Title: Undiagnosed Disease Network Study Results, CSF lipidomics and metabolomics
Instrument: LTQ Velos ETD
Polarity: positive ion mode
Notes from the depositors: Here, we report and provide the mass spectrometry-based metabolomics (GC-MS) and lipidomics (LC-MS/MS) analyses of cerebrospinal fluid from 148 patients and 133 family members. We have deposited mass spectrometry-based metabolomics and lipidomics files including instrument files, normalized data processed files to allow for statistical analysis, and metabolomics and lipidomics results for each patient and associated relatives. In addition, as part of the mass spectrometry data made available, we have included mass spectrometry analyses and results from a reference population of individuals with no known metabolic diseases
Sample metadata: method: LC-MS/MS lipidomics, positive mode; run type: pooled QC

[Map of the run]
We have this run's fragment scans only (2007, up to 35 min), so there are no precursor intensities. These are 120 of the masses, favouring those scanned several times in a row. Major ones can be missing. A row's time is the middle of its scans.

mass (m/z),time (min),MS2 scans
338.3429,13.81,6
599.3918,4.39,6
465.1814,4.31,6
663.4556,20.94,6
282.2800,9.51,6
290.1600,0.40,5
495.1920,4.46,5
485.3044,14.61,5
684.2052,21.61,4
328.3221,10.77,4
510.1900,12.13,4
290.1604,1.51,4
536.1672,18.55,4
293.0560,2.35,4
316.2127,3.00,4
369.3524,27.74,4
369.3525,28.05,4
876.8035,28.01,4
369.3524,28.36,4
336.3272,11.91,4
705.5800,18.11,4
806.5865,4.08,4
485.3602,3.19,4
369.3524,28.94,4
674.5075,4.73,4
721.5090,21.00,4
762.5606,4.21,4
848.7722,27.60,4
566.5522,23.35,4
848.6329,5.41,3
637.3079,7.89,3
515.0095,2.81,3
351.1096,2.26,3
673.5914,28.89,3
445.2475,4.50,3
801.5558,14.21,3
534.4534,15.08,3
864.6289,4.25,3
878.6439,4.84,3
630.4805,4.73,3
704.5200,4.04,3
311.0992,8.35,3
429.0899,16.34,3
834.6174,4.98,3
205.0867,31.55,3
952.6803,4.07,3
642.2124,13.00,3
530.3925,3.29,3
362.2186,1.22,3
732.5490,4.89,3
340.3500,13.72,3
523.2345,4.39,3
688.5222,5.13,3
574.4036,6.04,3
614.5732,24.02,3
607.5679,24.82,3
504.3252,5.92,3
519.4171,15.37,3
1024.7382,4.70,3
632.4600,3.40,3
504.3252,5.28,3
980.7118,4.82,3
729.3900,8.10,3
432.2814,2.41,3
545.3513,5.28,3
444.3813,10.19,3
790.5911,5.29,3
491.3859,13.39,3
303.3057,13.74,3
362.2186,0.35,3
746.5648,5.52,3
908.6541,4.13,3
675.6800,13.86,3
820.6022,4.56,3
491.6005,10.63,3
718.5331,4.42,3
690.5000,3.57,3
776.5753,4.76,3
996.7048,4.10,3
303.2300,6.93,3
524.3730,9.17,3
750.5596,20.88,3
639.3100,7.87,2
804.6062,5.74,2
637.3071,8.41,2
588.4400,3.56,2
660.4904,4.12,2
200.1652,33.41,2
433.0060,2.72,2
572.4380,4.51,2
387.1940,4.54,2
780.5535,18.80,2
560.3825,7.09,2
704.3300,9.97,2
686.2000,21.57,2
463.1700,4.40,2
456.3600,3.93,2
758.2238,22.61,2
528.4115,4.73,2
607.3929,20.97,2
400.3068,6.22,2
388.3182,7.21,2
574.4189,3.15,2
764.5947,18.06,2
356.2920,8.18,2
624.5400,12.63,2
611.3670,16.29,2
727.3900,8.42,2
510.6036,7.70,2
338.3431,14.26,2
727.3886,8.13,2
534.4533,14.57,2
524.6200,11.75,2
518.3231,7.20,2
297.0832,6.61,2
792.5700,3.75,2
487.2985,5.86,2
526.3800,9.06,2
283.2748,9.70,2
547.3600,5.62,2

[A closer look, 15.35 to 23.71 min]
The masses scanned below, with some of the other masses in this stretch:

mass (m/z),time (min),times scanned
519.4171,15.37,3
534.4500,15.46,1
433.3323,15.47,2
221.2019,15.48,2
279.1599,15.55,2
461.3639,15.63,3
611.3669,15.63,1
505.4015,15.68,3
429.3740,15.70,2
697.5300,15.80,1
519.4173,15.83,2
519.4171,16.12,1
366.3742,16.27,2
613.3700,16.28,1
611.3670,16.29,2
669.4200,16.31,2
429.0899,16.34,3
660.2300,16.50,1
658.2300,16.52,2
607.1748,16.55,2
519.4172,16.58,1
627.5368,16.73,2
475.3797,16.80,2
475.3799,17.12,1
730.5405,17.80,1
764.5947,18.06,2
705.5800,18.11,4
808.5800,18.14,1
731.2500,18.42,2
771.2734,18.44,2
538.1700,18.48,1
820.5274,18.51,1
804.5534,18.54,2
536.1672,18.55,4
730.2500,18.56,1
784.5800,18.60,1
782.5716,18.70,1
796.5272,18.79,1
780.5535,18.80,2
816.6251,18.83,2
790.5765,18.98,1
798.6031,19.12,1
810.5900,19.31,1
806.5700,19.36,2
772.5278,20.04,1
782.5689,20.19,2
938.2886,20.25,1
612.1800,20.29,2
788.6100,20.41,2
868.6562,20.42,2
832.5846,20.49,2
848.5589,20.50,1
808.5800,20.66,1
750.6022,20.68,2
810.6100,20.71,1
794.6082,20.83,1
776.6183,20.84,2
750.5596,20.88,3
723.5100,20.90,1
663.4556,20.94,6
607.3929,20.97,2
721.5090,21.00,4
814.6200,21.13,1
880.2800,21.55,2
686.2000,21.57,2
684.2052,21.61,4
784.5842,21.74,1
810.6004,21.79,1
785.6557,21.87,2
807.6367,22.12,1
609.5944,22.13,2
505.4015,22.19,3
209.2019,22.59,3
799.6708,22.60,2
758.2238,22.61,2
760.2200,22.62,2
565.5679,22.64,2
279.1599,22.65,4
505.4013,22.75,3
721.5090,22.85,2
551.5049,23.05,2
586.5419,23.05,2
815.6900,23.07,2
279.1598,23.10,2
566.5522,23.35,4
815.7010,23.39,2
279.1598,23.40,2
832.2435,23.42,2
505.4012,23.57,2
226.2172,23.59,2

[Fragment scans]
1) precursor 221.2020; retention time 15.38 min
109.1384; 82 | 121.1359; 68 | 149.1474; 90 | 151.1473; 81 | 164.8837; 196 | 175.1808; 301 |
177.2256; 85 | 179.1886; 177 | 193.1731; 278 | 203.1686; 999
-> Tentative composition C14H25N2+.
Peak assignments: m/z 203.1686 C14H21N+•

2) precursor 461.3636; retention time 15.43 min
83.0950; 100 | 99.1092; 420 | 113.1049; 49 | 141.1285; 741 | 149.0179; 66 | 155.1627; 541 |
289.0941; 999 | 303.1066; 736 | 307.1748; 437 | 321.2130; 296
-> Tentative composition C29H49O4+. Much of the strong signal is not assigned to this ion.

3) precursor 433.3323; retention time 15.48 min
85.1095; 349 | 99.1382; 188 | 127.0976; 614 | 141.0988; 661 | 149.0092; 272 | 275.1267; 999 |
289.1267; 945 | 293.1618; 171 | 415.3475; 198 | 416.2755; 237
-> Tentative composition C27H45O4+. Much of the strong signal is not assigned to this ion.

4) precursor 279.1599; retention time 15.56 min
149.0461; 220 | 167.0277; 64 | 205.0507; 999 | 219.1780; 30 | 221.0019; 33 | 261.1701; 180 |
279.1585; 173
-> Ion formula C16H23O4+; adduct and structure open. This scan alone may not settle the call. Much of the strong signal is not assigned to this ion.

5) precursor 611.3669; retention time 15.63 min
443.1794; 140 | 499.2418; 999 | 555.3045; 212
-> Tentative composition C40H52O3P+. Class: Benzene and substituted derivatives.
Chance of each structure for C40H51O3P [M+H]+: 0.10 CC(C)(C)c1ccc(OP(Oc2ccc(-c3ccccc3)cc2)Oc2ccc(C(C)(C)C)cc2C(C)(C)C)c(C(C)(C)C)c1 (in silico); 0.90 not listed
Peak assignments: m/z 555.3045 C36H44O3P+; m/z 499.2418 C32H36O3P+; m/z 443.1794 C28H28O3P+

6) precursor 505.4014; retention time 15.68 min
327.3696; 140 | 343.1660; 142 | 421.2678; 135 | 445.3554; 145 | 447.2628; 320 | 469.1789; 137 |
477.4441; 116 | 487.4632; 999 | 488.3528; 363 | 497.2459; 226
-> Tentative composition C30H53N2O4+. This scan alone may not settle the call.

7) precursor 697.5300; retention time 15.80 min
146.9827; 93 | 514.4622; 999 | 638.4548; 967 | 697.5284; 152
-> Lipid SM 32:1;O2 (C37H75N2O6P, [M+Na]+); chains and positions are not fixed.
Peak assignments: m/z 697.5284 precursor; m/z 638.4548 C34H66NNaO6P+; m/z 514.4622 C32H61NNaO2+; m/z 146.9827 C2H5NaO4P+

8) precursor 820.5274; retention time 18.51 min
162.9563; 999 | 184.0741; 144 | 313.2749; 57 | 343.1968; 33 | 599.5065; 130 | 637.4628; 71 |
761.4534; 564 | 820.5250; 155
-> Tentative composition C44H80KNO8P+. This ion alone may not settle the call.
Peak assignments: m/z 820.5250 precursor; m/z 761.4534 C41H71KO8P+; m/z 599.5065 C39H67O4+; m/z 313.2749 C19H37O3+; m/z 162.9563 C2H5KO4P+

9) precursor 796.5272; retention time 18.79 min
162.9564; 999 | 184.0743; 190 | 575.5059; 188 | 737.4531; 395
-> Tentative composition C42H80KNO8P+.
Peak assignments: m/z 737.4531 C39H71KO8P+; m/z 575.5059 C37H67O4+; m/z 162.9564 C2H5KO4P+

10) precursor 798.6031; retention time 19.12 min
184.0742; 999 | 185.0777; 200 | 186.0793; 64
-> Ion formula C45H85NO8P+; adduct and structure open. Class: Glycerophospholipids.
Peak assignments: m/z 184.0742 C5H15NO4P+

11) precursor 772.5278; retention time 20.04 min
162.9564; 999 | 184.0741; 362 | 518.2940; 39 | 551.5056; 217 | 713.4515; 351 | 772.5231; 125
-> Tentatively the lipid PE O-38:6 (C43H76NO7P, [M+Na]+). This ion alone may not settle the call.
Peak assignments: m/z 772.5231 precursor; m/z 551.5056 C35H67O4+

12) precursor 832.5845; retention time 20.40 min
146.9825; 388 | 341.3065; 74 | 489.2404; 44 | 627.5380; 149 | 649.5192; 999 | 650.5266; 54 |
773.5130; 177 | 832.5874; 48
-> Tentatively the lipid PC 38:4 (C46H84NO8P, [M+Na]+).
Peak assignments: m/z 832.5874 precursor; m/z 773.5130 C43H75NaO8P+; m/z 650.5266 C37H74NNaO4P+; m/z 627.5380 C41H71O4+; m/z 489.2404 C25H39NaO6P+; m/z 341.3065 C21H41O3+; m/z 146.9825 C2H5NaO4P+

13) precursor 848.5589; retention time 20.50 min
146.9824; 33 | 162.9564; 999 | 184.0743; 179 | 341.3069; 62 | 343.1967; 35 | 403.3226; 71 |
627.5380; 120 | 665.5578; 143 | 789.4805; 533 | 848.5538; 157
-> Comes out with scan 12, and together they fit one molecule, C46H84NO8P, as [M+Na]+ there and [M+K]+ here. So this ion is probably C46H84KNO8P+.
Peak assignments: m/z 848.5538 precursor; m/z 627.5380 C41H71O4+; m/z 403.3226 C26H43O3+; m/z 341.3069 C21H41O3+; m/z 162.9564 C2H5KO4P+

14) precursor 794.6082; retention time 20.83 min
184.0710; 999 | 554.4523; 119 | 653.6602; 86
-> Tentative composition C46H85NO7P+.

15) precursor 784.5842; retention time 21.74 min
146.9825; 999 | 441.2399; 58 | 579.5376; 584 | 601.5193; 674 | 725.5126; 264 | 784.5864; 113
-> Tentative composition C42H84NNaO8P+. Class: Glycerophospholipids.
Peak assignments: m/z 784.5864 precursor; m/z 725.5126 C39H75NaO8P+; m/z 601.5193 C37H70NaO4+; m/z 579.5376 C37H71O4+; m/z 441.2399 C21H39NaO6P+; m/z 146.9825 C2H5NaO4P+

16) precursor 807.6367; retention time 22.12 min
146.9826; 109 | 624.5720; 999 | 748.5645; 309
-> Tentatively the lipid SM 40:2;O2 (C45H89N2O6P, [M+Na]+).
Peak assignments: m/z 748.5645 C42H80NNaO6P+; m/z 624.5720 C40H75NNaO2+; m/z 146.9826 C2H5NaO4P+

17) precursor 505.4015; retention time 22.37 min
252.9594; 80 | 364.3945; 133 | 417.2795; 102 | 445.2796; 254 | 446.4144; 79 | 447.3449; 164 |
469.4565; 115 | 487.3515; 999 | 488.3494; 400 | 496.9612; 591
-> Tentative composition C30H53N2O4+. This scan alone may not settle the call.

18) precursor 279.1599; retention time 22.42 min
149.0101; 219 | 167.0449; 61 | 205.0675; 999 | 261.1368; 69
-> Ion formula C16H23O4+; adduct and structure open. This scan alone may not settle the call. Much of the strong signal is not assigned to this ion.

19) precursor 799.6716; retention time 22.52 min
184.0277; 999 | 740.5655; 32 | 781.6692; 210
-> Ion formula C46H92N2O6P+; adduct and structure open. This scan alone may not settle the call.

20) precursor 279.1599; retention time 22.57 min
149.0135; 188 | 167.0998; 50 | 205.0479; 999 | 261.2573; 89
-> Ion formula C16H23O4+; adduct and structure open. This scan alone may not settle the call. Much of the strong signal is not assigned to this ion.

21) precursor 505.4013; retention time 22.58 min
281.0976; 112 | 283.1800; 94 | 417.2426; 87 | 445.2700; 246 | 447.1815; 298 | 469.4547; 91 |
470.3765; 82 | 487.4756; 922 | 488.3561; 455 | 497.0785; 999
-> Tentative composition C30H53N2O4+. This scan alone may not settle the call.

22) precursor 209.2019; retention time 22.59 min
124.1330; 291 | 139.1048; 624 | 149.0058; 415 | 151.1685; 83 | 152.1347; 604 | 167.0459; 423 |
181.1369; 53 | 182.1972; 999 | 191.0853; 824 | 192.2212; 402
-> Ion formula C13H25N2+; adduct and structure open. This scan alone may not settle the call.

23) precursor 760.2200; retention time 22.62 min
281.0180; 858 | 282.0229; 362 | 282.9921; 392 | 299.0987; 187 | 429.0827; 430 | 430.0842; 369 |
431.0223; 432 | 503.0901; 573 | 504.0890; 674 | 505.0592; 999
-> Likely siloxane background ion. This scan alone may not settle the call.

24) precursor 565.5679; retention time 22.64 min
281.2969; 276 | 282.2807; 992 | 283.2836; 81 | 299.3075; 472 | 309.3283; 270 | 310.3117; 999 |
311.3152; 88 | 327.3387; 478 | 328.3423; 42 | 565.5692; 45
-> Likely N-[2-(hexadecanoylamino)ethyl]octadecanamide, CCCCCCCCCCCCCCCCCC(=O)NCCNC(=O)CCCCCCCCCCCCCCC or a close isomer (C36H72N2O2, [M+H]+). Class: Fatty Acyls.
Peak assignments: m/z 565.5692 precursor; m/z 327.3387 C20H43N2O+; m/z 310.3117 C20H40NO+; m/z 309.3283 C20H41N2+; m/z 299.3075 C18H39N2O+; m/z 282.2807 C18H36NO+; m/z 281.2969 C18H37N2+

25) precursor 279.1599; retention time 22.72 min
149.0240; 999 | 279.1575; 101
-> Ion C16H23O4+, likely [M+H]+ of C16H22O4; structure open. Class: Benzene and substituted derivatives.
Chance of each structure for C16H22O4 [M+H]+: 0.30 Dibutyl phthalate, CCCCOC(=O)c1ccccc1C(=O)OCCCC; 0.05 Diisobutyl phthalate, CC(C)COC(=O)c1ccccc1C(=O)OCC(C)C; 0.05 Octyl hydrogen phthalate, CCCCCCCCOC(=O)c1ccccc1C(=O)O; 0.60 not listed
Peak assignments: m/z 279.1575 precursor; m/z 149.0240 C8H5O3+

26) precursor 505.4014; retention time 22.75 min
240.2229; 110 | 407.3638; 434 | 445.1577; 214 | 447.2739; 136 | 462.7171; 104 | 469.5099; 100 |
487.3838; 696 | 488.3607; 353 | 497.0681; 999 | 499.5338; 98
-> Tentative composition C30H53N2O4+. This scan alone may not settle the call.

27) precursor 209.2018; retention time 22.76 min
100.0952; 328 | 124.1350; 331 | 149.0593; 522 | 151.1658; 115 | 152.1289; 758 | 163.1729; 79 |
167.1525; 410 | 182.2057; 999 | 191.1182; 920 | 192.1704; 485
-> Ion formula C13H25N2+; adduct and structure open. This scan alone may not settle the call.

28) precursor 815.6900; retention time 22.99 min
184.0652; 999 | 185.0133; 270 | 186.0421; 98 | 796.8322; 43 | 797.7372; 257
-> Tentatively the lipid SM 42:2;O2 (C47H93N2O6P, [M+H]+). The selected precursor is its M+2 isotope peak.

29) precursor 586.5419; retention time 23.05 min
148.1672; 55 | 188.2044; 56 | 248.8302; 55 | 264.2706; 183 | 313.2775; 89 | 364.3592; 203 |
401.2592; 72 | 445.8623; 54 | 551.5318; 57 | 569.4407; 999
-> Tentative composition C35H72NO5+.

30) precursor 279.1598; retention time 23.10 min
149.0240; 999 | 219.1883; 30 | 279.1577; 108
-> [M+H]+ of C16H22O4; a weak lead is Dibutyl phthalate, CCCCOC(=O)c1ccccc1C(=O)OCCCC or something close to it. Class: Benzene and substituted derivatives.
Chance of each structure for C16H22O4 [M+H]+: 0.36 Dibutyl phthalate, CCCCOC(=O)c1ccccc1C(=O)OCCCC; 0.08 Diisobutyl phthalate, CC(C)COC(=O)c1ccccc1C(=O)OCC(C)C; 0.05 Octyl hydrogen phthalate, CCCCCCCCOC(=O)c1ccccc1C(=O)O; 0.51 not listed
Peak assignments: m/z 279.1577 precursor; m/z 149.0240 C8H5O3+

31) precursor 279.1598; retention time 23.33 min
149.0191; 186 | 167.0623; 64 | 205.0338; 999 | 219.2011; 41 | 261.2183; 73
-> Ion formula C16H23O4+; adduct and structure open. This scan alone may not settle the call. Much of the strong signal is not assigned to this ion.

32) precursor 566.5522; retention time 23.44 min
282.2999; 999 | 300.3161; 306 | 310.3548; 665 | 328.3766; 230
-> Ion formula C36H72NO3+; adduct and structure open. This scan alone may not settle the call. Much of the strong signal is not assigned to this ion.

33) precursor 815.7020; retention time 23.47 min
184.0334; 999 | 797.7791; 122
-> Ion formula C47H96N2O6P+; adduct and structure open. This scan alone may not settle the call. Much of the strong signal is not assigned to this ion.

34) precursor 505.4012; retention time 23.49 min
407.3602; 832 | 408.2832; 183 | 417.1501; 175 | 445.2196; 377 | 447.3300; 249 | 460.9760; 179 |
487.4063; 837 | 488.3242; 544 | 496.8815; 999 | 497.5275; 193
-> Tentative composition C30H53N2O4+. This scan alone may not settle the call.

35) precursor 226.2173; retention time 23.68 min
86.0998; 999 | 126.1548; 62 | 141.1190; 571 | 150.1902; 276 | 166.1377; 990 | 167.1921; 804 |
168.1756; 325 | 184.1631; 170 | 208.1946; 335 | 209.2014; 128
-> Tentative composition C14H28NO+. This scan alone may not settle the call.

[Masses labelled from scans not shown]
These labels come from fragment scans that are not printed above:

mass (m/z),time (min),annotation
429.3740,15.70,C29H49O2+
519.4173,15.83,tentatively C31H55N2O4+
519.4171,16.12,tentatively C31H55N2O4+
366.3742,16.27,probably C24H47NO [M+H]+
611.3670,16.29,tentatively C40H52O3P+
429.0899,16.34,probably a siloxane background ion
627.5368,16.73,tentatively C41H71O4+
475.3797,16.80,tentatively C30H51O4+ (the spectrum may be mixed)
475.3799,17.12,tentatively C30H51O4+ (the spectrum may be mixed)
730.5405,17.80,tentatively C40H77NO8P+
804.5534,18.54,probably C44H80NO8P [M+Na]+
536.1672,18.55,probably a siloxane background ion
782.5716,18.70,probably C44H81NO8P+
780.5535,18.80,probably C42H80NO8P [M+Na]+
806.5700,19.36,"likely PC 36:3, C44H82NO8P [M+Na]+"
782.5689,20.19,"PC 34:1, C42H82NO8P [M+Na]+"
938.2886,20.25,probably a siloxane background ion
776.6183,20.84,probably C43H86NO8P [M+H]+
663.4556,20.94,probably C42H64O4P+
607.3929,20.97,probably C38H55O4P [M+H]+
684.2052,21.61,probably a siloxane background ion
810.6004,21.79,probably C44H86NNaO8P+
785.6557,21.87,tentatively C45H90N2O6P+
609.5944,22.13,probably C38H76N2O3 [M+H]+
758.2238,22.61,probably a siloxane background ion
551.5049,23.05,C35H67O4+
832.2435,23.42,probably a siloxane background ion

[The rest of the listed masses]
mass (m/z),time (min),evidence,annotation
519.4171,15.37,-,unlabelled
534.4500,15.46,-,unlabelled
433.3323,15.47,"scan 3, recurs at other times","tentatively C27H45O4+ (the spectrum may be mixed) (perhaps background, or a peak's tail)"
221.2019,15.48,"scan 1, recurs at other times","tentatively C14H25N2+ (perhaps background, or a peak's tail)"
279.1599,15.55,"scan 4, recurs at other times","probably C16H23O4+ (the spectrum may be mixed) (perhaps background, or a peak's tail)"
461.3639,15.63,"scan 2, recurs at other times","tentatively C29H49O4+ (the spectrum may be mixed) (perhaps background, or a peak's tail)"
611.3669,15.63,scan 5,tentatively C40H52O3P+
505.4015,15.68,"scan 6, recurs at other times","tentatively C30H53N2O4+ (perhaps background, or a peak's tail)"
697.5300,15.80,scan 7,"SM 32:1;O2, C37H75N2O6P [M+Na]+"
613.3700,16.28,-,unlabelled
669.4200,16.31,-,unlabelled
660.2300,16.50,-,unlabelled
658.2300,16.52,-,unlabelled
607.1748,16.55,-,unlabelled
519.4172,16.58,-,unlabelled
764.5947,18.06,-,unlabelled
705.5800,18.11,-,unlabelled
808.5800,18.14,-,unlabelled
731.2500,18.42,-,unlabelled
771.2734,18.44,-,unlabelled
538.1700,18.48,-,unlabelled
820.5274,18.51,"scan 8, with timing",probably [M+K]+ of the molecule that gives 804.5534 (C44H80NO8P)
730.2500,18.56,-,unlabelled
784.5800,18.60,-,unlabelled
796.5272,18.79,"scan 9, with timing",probably [M+K]+ of the molecule that gives 780.5535 (C42H80NO8P)
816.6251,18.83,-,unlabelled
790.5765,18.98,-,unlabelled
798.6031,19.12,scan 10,C45H85NO8P+
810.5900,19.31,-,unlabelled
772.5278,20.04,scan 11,"tentatively PE O-38:6, C43H76NO7P [M+Na]+"
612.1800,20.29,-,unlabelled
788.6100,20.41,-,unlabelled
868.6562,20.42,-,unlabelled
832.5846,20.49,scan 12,"tentatively PC 38:4, C46H84NO8P [M+Na]+"
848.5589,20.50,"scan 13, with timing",probably [M+K]+ of the molecule that gives 832.5846 (tentatively PC 38:4)
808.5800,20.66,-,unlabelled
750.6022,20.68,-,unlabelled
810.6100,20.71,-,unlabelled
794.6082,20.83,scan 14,tentatively C46H85NO7P+
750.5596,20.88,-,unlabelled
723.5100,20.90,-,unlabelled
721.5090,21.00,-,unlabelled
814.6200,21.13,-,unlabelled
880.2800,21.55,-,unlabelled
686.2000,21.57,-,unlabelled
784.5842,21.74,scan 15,tentatively C42H84NNaO8P+
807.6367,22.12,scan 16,"tentatively SM 40:2;O2, C45H89N2O6P [M+Na]+"
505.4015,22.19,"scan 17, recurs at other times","tentatively C30H53N2O4+ (perhaps background, or a peak's tail)"
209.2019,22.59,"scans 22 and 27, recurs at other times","probably C13H25N2+ (perhaps background, or a peak's tail)"
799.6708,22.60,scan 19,probably C46H92N2O6P+
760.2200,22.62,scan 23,probably a siloxane background ion
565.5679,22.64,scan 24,"likely N-[2-(hexadecanoylamino)ethyl]octadecanamide or an isomer, C36H72N2O2 [M+H]+, usually a lab contaminant"
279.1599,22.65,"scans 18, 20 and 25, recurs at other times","probably C16H22O4 [M+H]+ (perhaps background, or a peak's tail)"
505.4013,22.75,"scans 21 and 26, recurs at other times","tentatively C30H53N2O4+ (perhaps background, or a peak's tail)"
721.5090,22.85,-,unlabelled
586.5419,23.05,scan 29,tentatively C35H72NO5+
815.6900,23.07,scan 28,perhaps an isotope peak of C47H94N2O6P+
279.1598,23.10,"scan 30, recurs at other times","tentatively Dibutyl phthalate or an isomer, C16H22O4 [M+H]+, usually a lab contaminant (perhaps background, or a peak's tail)"
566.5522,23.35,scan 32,probably C36H72NO3+ (the spectrum may be mixed)
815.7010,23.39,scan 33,probably C47H96N2O6P+ (the spectrum may be mixed)
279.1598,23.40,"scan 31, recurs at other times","probably C16H23O4+ (the spectrum may be mixed) (perhaps background, or a peak's tail)"
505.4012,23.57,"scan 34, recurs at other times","tentatively C30H53N2O4+ (perhaps background, or a peak's tail)"
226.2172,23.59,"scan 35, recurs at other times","tentatively C14H28NO+ (perhaps background, or a peak's tail)"

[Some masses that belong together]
- At 18.54 min, 2 masses probably come from one molecule, C44H80NO8P: 804.5534 [M+Na]+ and 820.5274 [M+K]+.
- At 18.80 min, 2 masses probably come from one molecule, C42H80NO8P: 780.5535 [M+Na]+ and 796.5272 [M+K]+.
- At 20.49 min, 2 masses probably come from one molecule, tentatively PC 38:4 (C46H84NO8P): 832.5846 [M+Na]+ and 848.5589 [M+K]+.